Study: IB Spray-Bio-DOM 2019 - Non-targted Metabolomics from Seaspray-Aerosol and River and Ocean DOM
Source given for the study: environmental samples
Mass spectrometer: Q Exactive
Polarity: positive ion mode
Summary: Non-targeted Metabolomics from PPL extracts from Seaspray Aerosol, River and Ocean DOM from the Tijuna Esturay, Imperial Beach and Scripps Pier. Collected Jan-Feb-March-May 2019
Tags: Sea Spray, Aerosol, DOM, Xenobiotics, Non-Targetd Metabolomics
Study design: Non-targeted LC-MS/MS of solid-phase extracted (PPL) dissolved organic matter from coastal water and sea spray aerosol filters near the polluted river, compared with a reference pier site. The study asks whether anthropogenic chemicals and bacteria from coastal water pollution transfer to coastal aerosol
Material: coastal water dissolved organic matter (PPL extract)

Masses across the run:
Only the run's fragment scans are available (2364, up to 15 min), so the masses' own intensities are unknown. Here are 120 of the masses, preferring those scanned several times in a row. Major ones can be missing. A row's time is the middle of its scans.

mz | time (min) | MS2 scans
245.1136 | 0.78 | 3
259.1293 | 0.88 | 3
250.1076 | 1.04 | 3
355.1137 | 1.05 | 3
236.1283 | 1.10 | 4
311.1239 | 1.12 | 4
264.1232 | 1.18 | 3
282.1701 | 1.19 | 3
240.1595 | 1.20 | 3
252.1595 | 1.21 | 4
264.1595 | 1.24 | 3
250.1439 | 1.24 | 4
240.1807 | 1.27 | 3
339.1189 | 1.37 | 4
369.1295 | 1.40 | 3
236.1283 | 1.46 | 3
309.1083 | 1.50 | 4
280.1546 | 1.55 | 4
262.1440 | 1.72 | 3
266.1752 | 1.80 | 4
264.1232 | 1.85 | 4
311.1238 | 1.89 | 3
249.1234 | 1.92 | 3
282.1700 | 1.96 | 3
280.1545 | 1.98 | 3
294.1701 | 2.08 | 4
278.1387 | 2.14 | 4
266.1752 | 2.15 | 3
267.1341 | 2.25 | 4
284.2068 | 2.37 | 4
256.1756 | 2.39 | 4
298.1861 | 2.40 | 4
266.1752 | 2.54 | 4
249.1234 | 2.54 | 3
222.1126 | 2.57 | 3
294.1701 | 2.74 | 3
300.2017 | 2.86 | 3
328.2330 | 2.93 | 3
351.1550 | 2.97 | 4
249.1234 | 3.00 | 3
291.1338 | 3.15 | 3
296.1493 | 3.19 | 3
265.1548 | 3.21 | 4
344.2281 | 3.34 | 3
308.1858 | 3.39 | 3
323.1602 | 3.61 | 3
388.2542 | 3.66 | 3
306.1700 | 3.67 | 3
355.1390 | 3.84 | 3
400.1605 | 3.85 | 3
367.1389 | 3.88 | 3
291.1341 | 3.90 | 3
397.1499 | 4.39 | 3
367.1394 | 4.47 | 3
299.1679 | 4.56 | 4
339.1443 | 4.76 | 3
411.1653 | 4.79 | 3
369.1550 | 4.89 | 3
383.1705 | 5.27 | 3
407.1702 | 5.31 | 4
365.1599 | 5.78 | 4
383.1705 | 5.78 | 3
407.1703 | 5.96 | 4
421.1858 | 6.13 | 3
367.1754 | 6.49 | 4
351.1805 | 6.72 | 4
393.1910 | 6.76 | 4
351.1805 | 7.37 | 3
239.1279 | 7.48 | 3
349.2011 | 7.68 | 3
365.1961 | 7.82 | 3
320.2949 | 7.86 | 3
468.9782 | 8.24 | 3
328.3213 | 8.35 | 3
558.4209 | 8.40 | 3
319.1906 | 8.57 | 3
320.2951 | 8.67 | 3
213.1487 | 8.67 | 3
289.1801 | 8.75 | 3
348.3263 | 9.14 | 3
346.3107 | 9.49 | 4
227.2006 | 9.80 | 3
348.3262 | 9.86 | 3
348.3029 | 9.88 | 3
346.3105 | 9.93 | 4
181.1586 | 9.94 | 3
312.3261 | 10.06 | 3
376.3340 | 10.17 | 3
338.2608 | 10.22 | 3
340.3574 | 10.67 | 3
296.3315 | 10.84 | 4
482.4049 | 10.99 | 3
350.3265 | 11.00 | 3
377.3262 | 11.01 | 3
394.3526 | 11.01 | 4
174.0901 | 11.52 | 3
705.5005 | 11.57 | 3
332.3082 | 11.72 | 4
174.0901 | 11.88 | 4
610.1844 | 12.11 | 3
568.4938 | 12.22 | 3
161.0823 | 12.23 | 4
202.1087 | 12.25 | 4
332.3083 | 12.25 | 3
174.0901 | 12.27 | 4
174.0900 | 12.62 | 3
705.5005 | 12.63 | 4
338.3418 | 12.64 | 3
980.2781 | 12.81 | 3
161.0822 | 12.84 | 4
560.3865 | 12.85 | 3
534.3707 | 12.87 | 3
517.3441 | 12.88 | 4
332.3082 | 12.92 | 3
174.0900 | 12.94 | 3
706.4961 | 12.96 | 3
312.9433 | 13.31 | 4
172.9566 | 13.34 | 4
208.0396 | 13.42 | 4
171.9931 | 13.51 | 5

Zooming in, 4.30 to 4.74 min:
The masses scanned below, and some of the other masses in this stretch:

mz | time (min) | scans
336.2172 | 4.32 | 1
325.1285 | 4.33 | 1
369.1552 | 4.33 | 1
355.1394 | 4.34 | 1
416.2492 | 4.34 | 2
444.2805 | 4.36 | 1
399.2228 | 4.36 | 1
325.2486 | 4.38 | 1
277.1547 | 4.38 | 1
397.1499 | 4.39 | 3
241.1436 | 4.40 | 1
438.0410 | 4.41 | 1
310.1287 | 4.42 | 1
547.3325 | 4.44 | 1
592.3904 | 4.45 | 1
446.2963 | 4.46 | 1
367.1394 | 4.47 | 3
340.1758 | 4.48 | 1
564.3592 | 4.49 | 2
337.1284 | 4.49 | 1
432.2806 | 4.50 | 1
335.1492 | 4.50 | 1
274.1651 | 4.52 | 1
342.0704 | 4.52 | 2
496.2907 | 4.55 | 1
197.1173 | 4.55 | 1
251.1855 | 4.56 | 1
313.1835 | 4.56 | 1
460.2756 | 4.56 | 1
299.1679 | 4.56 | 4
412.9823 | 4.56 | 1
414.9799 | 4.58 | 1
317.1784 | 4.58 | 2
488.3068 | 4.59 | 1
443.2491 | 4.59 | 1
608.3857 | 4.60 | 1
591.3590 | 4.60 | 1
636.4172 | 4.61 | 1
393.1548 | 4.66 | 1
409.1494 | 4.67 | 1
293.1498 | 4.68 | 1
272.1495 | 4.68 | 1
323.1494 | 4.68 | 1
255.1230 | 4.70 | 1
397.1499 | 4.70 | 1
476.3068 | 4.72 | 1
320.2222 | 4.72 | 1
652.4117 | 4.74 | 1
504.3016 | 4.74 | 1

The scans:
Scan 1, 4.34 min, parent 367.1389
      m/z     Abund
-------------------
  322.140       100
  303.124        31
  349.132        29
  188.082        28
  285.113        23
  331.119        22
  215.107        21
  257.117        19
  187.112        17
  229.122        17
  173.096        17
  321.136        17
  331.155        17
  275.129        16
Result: Ion C18H23O8+, likely [M+H]+ of C18H22O8; structure open. Estimated probability 0.91.
Peak formulas, by exact mass:
173.096 C12H13O+
187.112 C13H15O+
215.107 C14H15O2+
229.122 C15H17O2+
257.117 C16H17O3+
275.129 C16H19O4+ loss of C2H4O4
285.113 C17H17O4+
303.124 C17H19O5+ loss of CH2O2 + H2O
331.119 C18H19O6+ loss of 2 H2O

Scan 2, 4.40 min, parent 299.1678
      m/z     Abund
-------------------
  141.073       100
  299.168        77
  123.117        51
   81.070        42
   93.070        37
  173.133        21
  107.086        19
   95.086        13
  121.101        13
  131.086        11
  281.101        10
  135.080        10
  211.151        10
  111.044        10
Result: Formula candidates: C16H27O3S+ 0.88. Assuming C16H27O3S+: peaks explained: 211.151 C13H23S+, 173.133 C13H17+, 141.073 C8H13S+, 135.080 C9H11O+, 131.086 C10H11+, 123.117 C9H15+, 121.101 C9H13+, 111.044 C6H7O2+, 107.086 C8H11+, 95.086 C7H11+, 93.070 C7H9+, 81.070 C6H9+. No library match.

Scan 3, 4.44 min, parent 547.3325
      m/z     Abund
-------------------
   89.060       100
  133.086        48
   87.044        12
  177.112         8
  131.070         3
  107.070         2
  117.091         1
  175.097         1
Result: Likely dodecaethylene glycol, OCCOCCOCCOCCOCCOCCOCCOCCOCCOCCOCCOCCO (C24H50O13, [M+H]+). Estimated probability 0.84. Likely class: Organooxygen compounds.
Peak formulas, by exact mass:
87.044 C4H7O2+
89.060 C4H9O2+
133.086 C6H13O3+
177.112 C8H17O4+
Chance of each structure for C24H50O13 [M+H]+:
dodecaethylene glycol, OCCOCCOCCOCCOCCOCCOCCOCCOCCOCCOCCOCCO 0.84
other 0.16

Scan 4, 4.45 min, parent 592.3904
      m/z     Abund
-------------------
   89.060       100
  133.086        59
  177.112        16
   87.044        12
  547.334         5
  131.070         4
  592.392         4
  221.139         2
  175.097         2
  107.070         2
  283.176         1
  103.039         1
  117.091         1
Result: Ion C26H58NO13+, likely [M+NH4]+ of C26H54O13; structure open. Estimated probability 0.77.
Peak formulas, by exact mass:
87.044 C4H7O2+
89.060 C4H9O2+
133.086 C6H13O3+
177.112 C8H17O4+
547.334 C24H51O13+ loss of C2H7N
592.392 precursor
Chance of each structure for C26H54O13 [M+NH4]+:
CCOCCOCCOCCOCCOCCOCCOCCOCCOCCOCCOCCOCCO 0.43
OCCOCCOCCOCCOCCOCCCCOCCOCCOCCOCCOCCOCCO 0.05
other 0.52

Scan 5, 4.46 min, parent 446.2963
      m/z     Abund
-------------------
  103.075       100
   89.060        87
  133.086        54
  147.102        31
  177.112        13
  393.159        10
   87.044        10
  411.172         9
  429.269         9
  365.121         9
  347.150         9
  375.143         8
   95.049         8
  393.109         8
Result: [M+NH4]+ of C19H40O10; best candidate, uncertain: nonaethylene glycol monomethyl ether, COCCOCCOCCOCCOCCOCCOCCOCCOCCO. This scan alone may not settle the call. Estimated probability 0.69.
Peak formulas, by exact mass:
87.044 C4H7O2+
89.060 C4H9O2+
95.049 C6H7O+
103.075 C5H11O2+
133.086 C6H13O3+
147.102 C7H15O3+
177.112 C8H17O4+
429.269 C19H41O10+ loss of NH3
Chance of each structure for C19H40O10 [M+NH4]+:
nonaethylene glycol monomethyl ether, COCCOCCOCCOCCOCCOCCOCCOCCOCCO 0.69
other 0.31

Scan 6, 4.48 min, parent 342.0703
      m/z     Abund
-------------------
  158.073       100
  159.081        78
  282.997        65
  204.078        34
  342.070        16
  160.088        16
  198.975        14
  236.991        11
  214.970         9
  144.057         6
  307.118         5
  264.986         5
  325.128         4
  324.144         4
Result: Ion formula probably C15H21BrNO3+. Estimated probability 0.65.
Peak formulas, by exact mass:
158.073 C11H10O+•
159.081 C11H11O+
160.088 C11H12O+•
198.975 C8H8BrO+
204.078 C12H12O3+•
214.970 C8H8BrO2+
236.991 C11H10BrO+
264.986 C12H10BrO2+
282.997 C12H12BrO3+ loss of C3H9N
342.070 precursor

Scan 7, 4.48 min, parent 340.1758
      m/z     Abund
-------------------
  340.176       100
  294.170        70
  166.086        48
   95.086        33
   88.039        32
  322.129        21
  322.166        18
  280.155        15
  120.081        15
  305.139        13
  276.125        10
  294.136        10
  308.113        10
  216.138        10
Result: Ion C17H26NO6+, likely [M+H]+ of C17H25NO6; structure open. Estimated probability 0.84.
Peak formulas, by exact mass:
88.039 C3H6NO2+
95.086 C7H11+
120.081 C8H10N+
166.086 C9H12NO2+
216.138 C14H18NO+
280.155 C15H22NO4+ loss of C2H4O2
294.170 C16H24NO4+ loss of CH2O2
305.139 C17H21O5+ loss of H2O + NH3
340.176 precursor

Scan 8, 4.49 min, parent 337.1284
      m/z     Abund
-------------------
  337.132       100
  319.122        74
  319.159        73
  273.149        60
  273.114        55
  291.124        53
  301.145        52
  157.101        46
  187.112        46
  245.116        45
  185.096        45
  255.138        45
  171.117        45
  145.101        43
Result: Ion formula probably C17H21O7+. Estimated probability 0.67.
Peak formulas, by exact mass:
145.101 C11H13+
157.101 C12H13+
171.117 C13H15+
185.096 C13H13O+
187.112 C13H15O+
337.132 precursor

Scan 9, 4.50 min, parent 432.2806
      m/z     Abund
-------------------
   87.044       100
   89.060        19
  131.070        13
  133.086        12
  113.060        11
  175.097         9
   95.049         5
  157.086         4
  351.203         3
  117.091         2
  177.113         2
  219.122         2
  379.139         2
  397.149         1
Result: Likely Nonaethylene glycol, OCCOCCOCCOCCOCCOCCOCCOCCOCCO (C18H38O10, [M+NH4]+). Estimated probability 0.79.
Peak formulas, by exact mass:
87.044 C4H7O2+
89.060 C4H9O2+
95.049 C6H7O+
113.060 C6H9O2+
131.070 C6H11O3+
133.086 C6H13O3+
175.097 C8H15O4+
Chance of each structure for C18H38O10 [M+NH4]+:
Nonaethylene glycol, OCCOCCOCCOCCOCCOCCOCCOCCOCCO 0.79
other 0.21

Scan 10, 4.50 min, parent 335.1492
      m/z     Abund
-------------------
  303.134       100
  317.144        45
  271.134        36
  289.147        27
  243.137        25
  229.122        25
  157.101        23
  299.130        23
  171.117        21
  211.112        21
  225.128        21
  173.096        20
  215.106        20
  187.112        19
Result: Neutral losses: CH2O2 + H2O to 271.134, C6H10O5 to 173.096. By mass alone: 171.117 C13H15+, 157.101 C12H13+. No formula scored well. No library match.

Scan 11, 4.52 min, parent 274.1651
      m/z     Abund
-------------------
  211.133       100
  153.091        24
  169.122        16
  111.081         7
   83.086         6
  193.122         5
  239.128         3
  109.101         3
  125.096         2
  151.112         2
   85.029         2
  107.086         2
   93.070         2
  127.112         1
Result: Composition C13H24NO5+; not identified further. Estimated probability 1.00.
Peak formulas, by exact mass:
83.086 C6H11+
111.081 C7H11O+
153.091 C9H13O2+
169.122 C10H17O2+
193.122 C12H17O2+
211.133 C12H19O3+ loss of CH5NO2

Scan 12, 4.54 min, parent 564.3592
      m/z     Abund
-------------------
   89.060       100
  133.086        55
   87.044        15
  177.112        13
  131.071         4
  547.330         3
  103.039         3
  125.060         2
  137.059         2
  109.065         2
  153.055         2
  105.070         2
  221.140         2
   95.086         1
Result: Comes out with scan 3, and together they fit one molecule, C24H50O13, as [M+H]+ there and [M+NH4]+ here. C24H50O13, [M+NH4]+: dodecaethylene glycol or an isomer (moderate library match). OCCOCCOCCOCCOCCOCCOCCOCCOCCOCCOCCOCCO.
Peak formulas, by exact mass:
87.044 C4H7O2+
89.060 C4H9O2+
131.071 C6H11O3+
133.086 C6H13O3+
177.112 C8H17O4+

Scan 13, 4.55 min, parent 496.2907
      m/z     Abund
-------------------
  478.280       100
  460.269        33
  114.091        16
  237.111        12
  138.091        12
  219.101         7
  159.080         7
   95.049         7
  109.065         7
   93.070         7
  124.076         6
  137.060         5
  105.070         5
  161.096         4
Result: Composition C26H42NO8+; not identified further. Estimated probability 1.00.
Peak formulas, by exact mass:
93.070 C7H9+
95.049 C6H7O+
105.070 C8H9+
109.065 C7H9O+
114.091 C6H12NO+
124.076 C7H10NO+
137.060 C8H9O2+
138.091 C8H12NO+
159.080 C11H11O+
161.096 C11H13O+
219.101 C13H15O3+
460.269 C26H38NO6+ loss of 2 H2O
478.280 C26H40NO7+ loss of H2O

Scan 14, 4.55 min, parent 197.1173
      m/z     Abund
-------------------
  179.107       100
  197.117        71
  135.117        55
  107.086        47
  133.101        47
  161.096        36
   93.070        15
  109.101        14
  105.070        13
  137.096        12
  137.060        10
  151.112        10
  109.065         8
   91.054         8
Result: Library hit: Loliolide; C11H16O3; [M+H]+; CC12CC(O)CC(C)(C)C1=CC(=O)O2.
Peak formulas, by exact mass:
91.054 C7H7+
93.070 C7H9+
105.070 C8H9+ loss of C3H8O3
107.086 C8H11+ loss of C3H6O3
109.065 C7H9O+ loss of C4H8O2
109.101 C8H13+ loss of C3H4O3
133.101 C10H13+ loss of CH2O2 + H2O
135.117 C10H15+ loss of CH2O3
137.060 C8H9O2+ loss of C3H8O
137.096 C9H13O+ loss of C2H4O2
151.112 C10H15O+ loss of CH2O2
161.096 C11H13O+ loss of 2 H2O
179.107 C11H15O2+ loss of H2O
197.117 precursor

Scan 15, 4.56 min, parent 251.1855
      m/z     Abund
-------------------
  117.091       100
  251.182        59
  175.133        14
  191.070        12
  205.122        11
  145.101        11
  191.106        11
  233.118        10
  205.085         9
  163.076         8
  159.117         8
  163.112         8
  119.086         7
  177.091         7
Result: By mass alone: 117.091 C6H13O2+. Formula candidates: C12H27O5+ 0.30. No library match.

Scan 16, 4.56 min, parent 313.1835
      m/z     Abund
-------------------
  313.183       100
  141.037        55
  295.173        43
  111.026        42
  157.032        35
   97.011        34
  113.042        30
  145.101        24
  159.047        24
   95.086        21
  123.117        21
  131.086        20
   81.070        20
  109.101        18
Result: Ion formula probably C17H29O3S+. Estimated probability 0.85.
Peak formulas, by exact mass:
81.070 C6H9+
95.086 C7H11+
97.011 C5H5S+
109.101 C8H13+
111.026 C6H7S+
113.042 C6H9S+
123.117 C9H15+
131.086 C10H11+
141.037 C7H9OS+
145.101 C11H13+
157.032 C7H9O2S+
159.047 C7H11O2S+
295.173 C17H27O2S+ loss of H2O
313.183 precursor

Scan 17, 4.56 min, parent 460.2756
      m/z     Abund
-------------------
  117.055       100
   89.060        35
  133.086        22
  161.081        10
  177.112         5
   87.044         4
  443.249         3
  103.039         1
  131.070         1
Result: Likely COC(=O)COCCOCCOCCOCCOCCOCCOCCOCCO (C19H38O11, [M+NH4]+). Estimated probability 0.74.
Peak formulas, by exact mass:
89.060 C4H9O2+
117.055 C5H9O3+
133.086 C6H13O3+
161.081 C7H13O4+
177.112 C8H17O4+
Chance of each structure for C19H38O11 [M+NH4]+:
COC(=O)COCCOCCOCCOCCOCCOCCOCCOCCO 0.74
O=C(O)CCOCCOCCOCCOCCOCCOCCOCCOCCO 0.05
other 0.21

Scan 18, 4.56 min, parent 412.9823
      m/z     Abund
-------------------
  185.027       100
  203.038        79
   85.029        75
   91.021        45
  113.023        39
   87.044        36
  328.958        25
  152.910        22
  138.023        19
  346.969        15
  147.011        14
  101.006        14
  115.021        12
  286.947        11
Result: Reads as metal adduct ion. Estimated probability 0.55.

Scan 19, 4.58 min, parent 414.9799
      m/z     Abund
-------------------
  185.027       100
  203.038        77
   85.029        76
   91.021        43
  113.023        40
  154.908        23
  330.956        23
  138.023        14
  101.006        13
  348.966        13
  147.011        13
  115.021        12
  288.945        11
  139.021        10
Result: By mass alone: 113.023 C5H5O3+, 85.029 C4H5O2+. Formula candidates: C15H13O8P2S+ 0.09. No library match.

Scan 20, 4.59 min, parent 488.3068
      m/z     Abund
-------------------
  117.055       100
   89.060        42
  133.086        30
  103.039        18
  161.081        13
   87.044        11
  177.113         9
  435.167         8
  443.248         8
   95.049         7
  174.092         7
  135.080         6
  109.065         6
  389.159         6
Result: Ion C21H46NO11+, likely [M+NH4]+ of C21H42O11; structure open. Estimated probability 0.96.
Peak formulas, by exact mass:
87.044 C4H7O2+
89.060 C4H9O2+
95.049 C6H7O+
103.039 C4H7O3+
109.065 C7H9O+
117.055 C5H9O3+
133.086 C6H13O3+
135.080 C9H11O+
161.081 C7H13O4+
174.092 C11H12NO+
177.113 C8H17O4+
443.248 C19H39O11+ loss of C2H7N

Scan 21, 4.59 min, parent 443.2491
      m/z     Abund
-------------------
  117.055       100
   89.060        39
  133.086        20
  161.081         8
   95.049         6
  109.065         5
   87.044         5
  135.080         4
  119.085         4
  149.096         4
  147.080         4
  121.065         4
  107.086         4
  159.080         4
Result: Appears at about the same time as scan 17, and the two masses fit one molecule, C19H38O11, as [M+NH4]+ there and [M+H]+ here. That would make the ion C19H39O11+.
Peak formulas, by exact mass:
87.044 C4H7O2+
89.060 C4H9O2+
95.049 C6H7O+
107.086 C8H11+
109.065 C7H9O+
117.055 C5H9O3+
119.085 C9H11+
121.065 C8H9O+
133.086 C6H13O3+
135.080 C9H11O+
147.080 C10H11O+
149.096 C10H13O+
161.081 C7H13O4+
Chance of each structure for C19H38O11 [M+H]+:
COC(=O)COCCOCCOCCOCCOCCOCCOCCOCCO 0.43
O=C(O)CCOCCOCCOCCOCCOCCOCCOCCOCCO 0.10
other 0.47

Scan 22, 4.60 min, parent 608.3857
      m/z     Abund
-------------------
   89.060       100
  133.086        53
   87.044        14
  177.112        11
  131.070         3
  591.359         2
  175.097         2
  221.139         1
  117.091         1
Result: Tentative: HO-PEG13-OH (C26H54O14, [M+NH4]+), OCCOCCOCCOCCOCCOCCOCCOCCOCCOCCOCCOCCOCCO, or a close isomer.
Peak formulas, by exact mass:
87.044 C4H7O2+
89.060 C4H9O2+
117.091 C6H13O2+
133.086 C6H13O3+
177.112 C8H17O4+
221.139 C10H21O5+

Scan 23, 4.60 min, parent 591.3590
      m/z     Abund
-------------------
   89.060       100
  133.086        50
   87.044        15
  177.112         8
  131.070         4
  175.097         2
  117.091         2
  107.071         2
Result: Comes out with scan 22, and the two masses fit one molecule, C26H54O14, as [M+NH4]+ there and [M+H]+ here. HO-PEG13-OH, C26H54O14, [M+H]+, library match (level 2). SMILES OCCOCCOCCOCCOCCOCCOCCOCCOCCOCCOCCOCCOCCO Regioisomers cannot be ruled out by MS2.
Peak formulas, by exact mass:
87.044 C4H7O2+
89.060 C4H9O2+
117.091 C6H13O2+
131.070 C6H11O3+
133.086 C6H13O3+
175.097 C8H15O4+
177.112 C8H17O4+

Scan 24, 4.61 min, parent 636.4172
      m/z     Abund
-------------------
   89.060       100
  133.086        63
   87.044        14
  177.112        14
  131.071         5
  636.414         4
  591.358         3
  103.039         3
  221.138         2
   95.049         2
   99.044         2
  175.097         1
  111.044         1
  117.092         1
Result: Ion C28H62NO14+, likely [M+NH4]+ of C28H58O14; structure open. Estimated probability 0.94.
Peak formulas, by exact mass:
87.044 C4H7O2+
89.060 C4H9O2+
131.071 C6H11O3+
133.086 C6H13O3+
177.112 C8H17O4+
636.414 precursor
Chance of each structure for C28H58O14 [M+NH4]+:
CCOCCOCCOCCOCCOCCOCCOCCOCCOCCOCCOCCOCCOCCO 0.19
OCCOCCOCCOCCOCCOCCOCCCCOCCOCCOCCOCCOCCOCCO (in silico) 0.13
other 0.68

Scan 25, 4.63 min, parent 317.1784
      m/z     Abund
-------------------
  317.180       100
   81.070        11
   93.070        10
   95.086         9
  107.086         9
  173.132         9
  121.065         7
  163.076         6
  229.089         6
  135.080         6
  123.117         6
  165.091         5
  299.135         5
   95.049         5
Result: Ion formula probably C16H29O4S+. Another ion of the same compound would help confirm this. Estimated probability 0.66.
Peak formulas, by exact mass:
81.070 C6H9+
93.070 C7H9+
95.049 C6H7O+
95.086 C7H11+
107.086 C8H11+
121.065 C8H9O+
123.117 C9H15+
135.080 C9H11O+
163.076 C10H11O2+
165.091 C10H13O2+
173.132 C13H17+
229.089 C11H17O3S+ loss of C5H12O
317.180 precursor

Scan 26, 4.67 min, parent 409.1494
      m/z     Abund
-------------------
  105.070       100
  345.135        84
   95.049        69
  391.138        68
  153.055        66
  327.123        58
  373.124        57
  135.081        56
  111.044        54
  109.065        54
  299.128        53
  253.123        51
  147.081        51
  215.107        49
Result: Ion C20H25O9+, likely [M+H]+ of C20H24O9; structure open. Estimated probability 0.87.
Peak formulas, by exact mass:
95.049 C6H7O+
105.070 C8H9+
109.065 C7H9O+
111.044 C6H7O2+
135.081 C9H11O+
147.081 C10H11O+
153.055 C8H9O3+
215.107 C14H15O2+
253.123 C17H17O2+
299.128 C18H19O4+
327.123 C19H19O5+
391.138 C20H23O8+ loss of H2O

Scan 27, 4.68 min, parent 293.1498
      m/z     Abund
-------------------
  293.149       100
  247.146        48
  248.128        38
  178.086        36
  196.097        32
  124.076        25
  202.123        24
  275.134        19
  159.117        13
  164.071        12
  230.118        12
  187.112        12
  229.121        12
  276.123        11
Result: Ion C15H21N2O4+, likely [M+H]+ of C15H20N2O4; structure open. Estimated probability 0.72.
Peak formulas, by exact mass:
124.076 C7H10NO+
159.117 C12H15+
164.071 C9H10NO2+
178.086 C10H12NO2+
187.112 C13H15O+
196.097 C10H14NO3+ loss of C5H7NO
202.123 C13H16NO+ loss of C2H5NO3
230.118 C14H16NO2+ loss of CH5NO2
248.128 C14H18NO3+ loss of CH3NO
276.123 C15H18NO4+ loss of NH3
293.149 precursor

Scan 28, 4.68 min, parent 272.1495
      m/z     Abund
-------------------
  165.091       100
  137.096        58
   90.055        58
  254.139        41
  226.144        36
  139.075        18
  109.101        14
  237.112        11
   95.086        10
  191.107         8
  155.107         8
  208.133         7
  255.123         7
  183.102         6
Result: Composition C13H22NO5+; not identified further. Estimated probability 1.00. Likely class: Carboxylic acids and derivatives.
Peak formulas, by exact mass:
90.055 C3H8NO2+
95.086 C7H11+
109.101 C8H13+
137.096 C9H13O+
139.075 C8H11O2+
155.107 C9H15O2+
165.091 C10H13O2+
183.102 C10H15O3+ loss of C3H7NO2
191.107 C12H15O2+
208.133 C12H18NO2+ loss of CH2O2 + H2O
226.144 C12H20NO3+ loss of CH2O2
237.112 C13H17O4+ loss of H2O + NH3
254.139 C13H20NO4+ loss of H2O
255.123 C13H19O5+ loss of NH3

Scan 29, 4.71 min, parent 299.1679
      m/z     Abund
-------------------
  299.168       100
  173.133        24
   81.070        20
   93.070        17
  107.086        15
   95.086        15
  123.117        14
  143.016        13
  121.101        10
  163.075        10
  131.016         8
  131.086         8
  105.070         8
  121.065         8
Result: Ion formula probably C16H27O3S+. Estimated probability 0.75.
Peak formulas, by exact mass:
81.070 C6H9+
93.070 C7H9+
95.086 C7H11+
105.070 C8H9+
107.086 C8H11+
121.065 C8H9O+
121.101 C9H13+
123.117 C9H15+
131.016 C5H7O2S+
131.086 C10H11+
143.016 C6H7O2S+
163.075 C10H11O2+
173.133 C13H17+
299.168 precursor

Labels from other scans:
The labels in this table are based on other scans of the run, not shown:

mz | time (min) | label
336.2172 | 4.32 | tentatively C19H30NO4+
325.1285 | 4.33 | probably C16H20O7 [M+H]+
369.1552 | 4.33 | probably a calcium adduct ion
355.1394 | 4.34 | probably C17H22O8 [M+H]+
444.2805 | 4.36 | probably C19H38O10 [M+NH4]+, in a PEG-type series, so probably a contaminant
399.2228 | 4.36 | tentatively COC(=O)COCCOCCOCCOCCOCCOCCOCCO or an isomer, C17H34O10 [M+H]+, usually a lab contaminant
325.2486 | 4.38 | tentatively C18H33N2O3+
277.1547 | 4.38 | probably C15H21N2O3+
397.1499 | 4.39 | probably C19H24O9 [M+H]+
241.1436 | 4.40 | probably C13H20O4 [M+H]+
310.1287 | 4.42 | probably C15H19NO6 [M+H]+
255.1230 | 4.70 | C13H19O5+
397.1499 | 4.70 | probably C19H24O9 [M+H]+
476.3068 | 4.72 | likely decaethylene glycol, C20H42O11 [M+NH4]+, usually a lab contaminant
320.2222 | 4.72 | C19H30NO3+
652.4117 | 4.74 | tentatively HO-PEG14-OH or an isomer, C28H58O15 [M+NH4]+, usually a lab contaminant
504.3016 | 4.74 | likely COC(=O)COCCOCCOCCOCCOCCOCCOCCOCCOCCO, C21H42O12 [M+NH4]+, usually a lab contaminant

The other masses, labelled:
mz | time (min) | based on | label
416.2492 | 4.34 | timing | probably [M+NH4]+ of the molecule that gives 399.2228 (tentatively COC(=O)COCCOCCOCCOCCOCCOCCOCCO or an isomer), usually a lab contaminant
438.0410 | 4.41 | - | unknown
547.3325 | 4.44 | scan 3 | likely dodecaethylene glycol, C24H50O13 [M+H]+, usually a lab contaminant
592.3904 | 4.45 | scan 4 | probably C26H54O13 [M+NH4]+, in a PEG-type series, so probably a contaminant
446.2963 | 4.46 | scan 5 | tentatively nonaethylene glycol monomethyl ether, C19H40O10 [M+NH4]+, usually a lab contaminant
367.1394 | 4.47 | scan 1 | probably C18H22O8 [M+H]+
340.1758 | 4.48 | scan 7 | probably C17H25NO6 [M+H]+
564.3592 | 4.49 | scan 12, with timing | probably [M+NH4]+ of the molecule that gives 547.3325 (likely dodecaethylene glycol), usually a lab contaminant
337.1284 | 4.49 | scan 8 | tentatively C17H21O7+
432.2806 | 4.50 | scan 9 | likely Nonaethylene glycol, C18H38O10 [M+NH4]+, usually a lab contaminant
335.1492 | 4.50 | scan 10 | unknown
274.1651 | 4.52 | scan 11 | C13H24NO5+
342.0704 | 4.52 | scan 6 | tentatively C15H21BrNO3+
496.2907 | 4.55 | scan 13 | C26H42NO8+
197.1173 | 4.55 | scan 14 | putatively Loliolide, C11H16O3 [M+H]+
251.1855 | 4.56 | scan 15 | unknown
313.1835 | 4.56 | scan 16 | tentatively C17H29O3S+
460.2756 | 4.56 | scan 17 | likely COC(=O)COCCOCCOCCOCCOCCOCCOCCOCCO, C19H38O11 [M+NH4]+, usually a lab contaminant
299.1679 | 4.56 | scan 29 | tentatively C16H27O3S+
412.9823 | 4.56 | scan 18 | probably a metal adduct ion
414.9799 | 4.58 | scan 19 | unknown
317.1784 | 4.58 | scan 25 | tentatively C16H29O4S+
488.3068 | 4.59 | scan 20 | probably C21H42O11 [M+NH4]+, in a PEG-type series, so probably a contaminant
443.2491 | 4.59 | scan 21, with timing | probably [M+H]+ of the molecule that gives 460.2756 (likely COC(=O)COCCOCCOCCOCCOCCOCCOCCOCCO), usually a lab contaminant
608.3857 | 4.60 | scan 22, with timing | probably [M+NH4]+ of the molecule that gives 591.3590 (putatively HO-PEG13-OH), usually a lab contaminant
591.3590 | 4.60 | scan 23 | putatively HO-PEG13-OH, C26H54O14 [M+H]+, usually a lab contaminant
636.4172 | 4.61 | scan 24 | probably C28H58O14 [M+NH4]+, in a PEG-type series, so probably a contaminant
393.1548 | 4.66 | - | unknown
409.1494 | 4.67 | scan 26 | probably C20H24O9 [M+H]+
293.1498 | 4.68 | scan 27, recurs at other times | probably C15H20N2O4 [M+H]+ (perhaps background, or a peak's tail)
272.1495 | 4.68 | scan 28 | C13H22NO5+
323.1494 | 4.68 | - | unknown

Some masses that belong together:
- At 4.36 min, 2 masses probably come from one molecule, tentatively COC(=O)COCCOCCOCCOCCOCCOCCOCCO or an isomer (C17H34O10), usually a lab contaminant: 399.2228 [M+H]+ and 416.2492 [M+NH4]+.
- At 4.44 min, 2 masses probably come from one molecule, likely dodecaethylene glycol (C24H50O13), usually a lab contaminant: 547.3325 [M+H]+ and 564.3592 [M+NH4]+.
- At 4.56 min, 2 masses probably come from one molecule, likely COC(=O)COCCOCCOCCOCCOCCOCCOCCOCCO (C19H38O11), usually a lab contaminant: 460.2756 [M+NH4]+ and 443.2491 [M+H]+.
- At 4.60 min, 2 masses probably come from one molecule, putatively HO-PEG13-OH (C26H54O14), usually a lab contaminant: 591.3590 [M+H]+ and 608.3857 [M+NH4]+.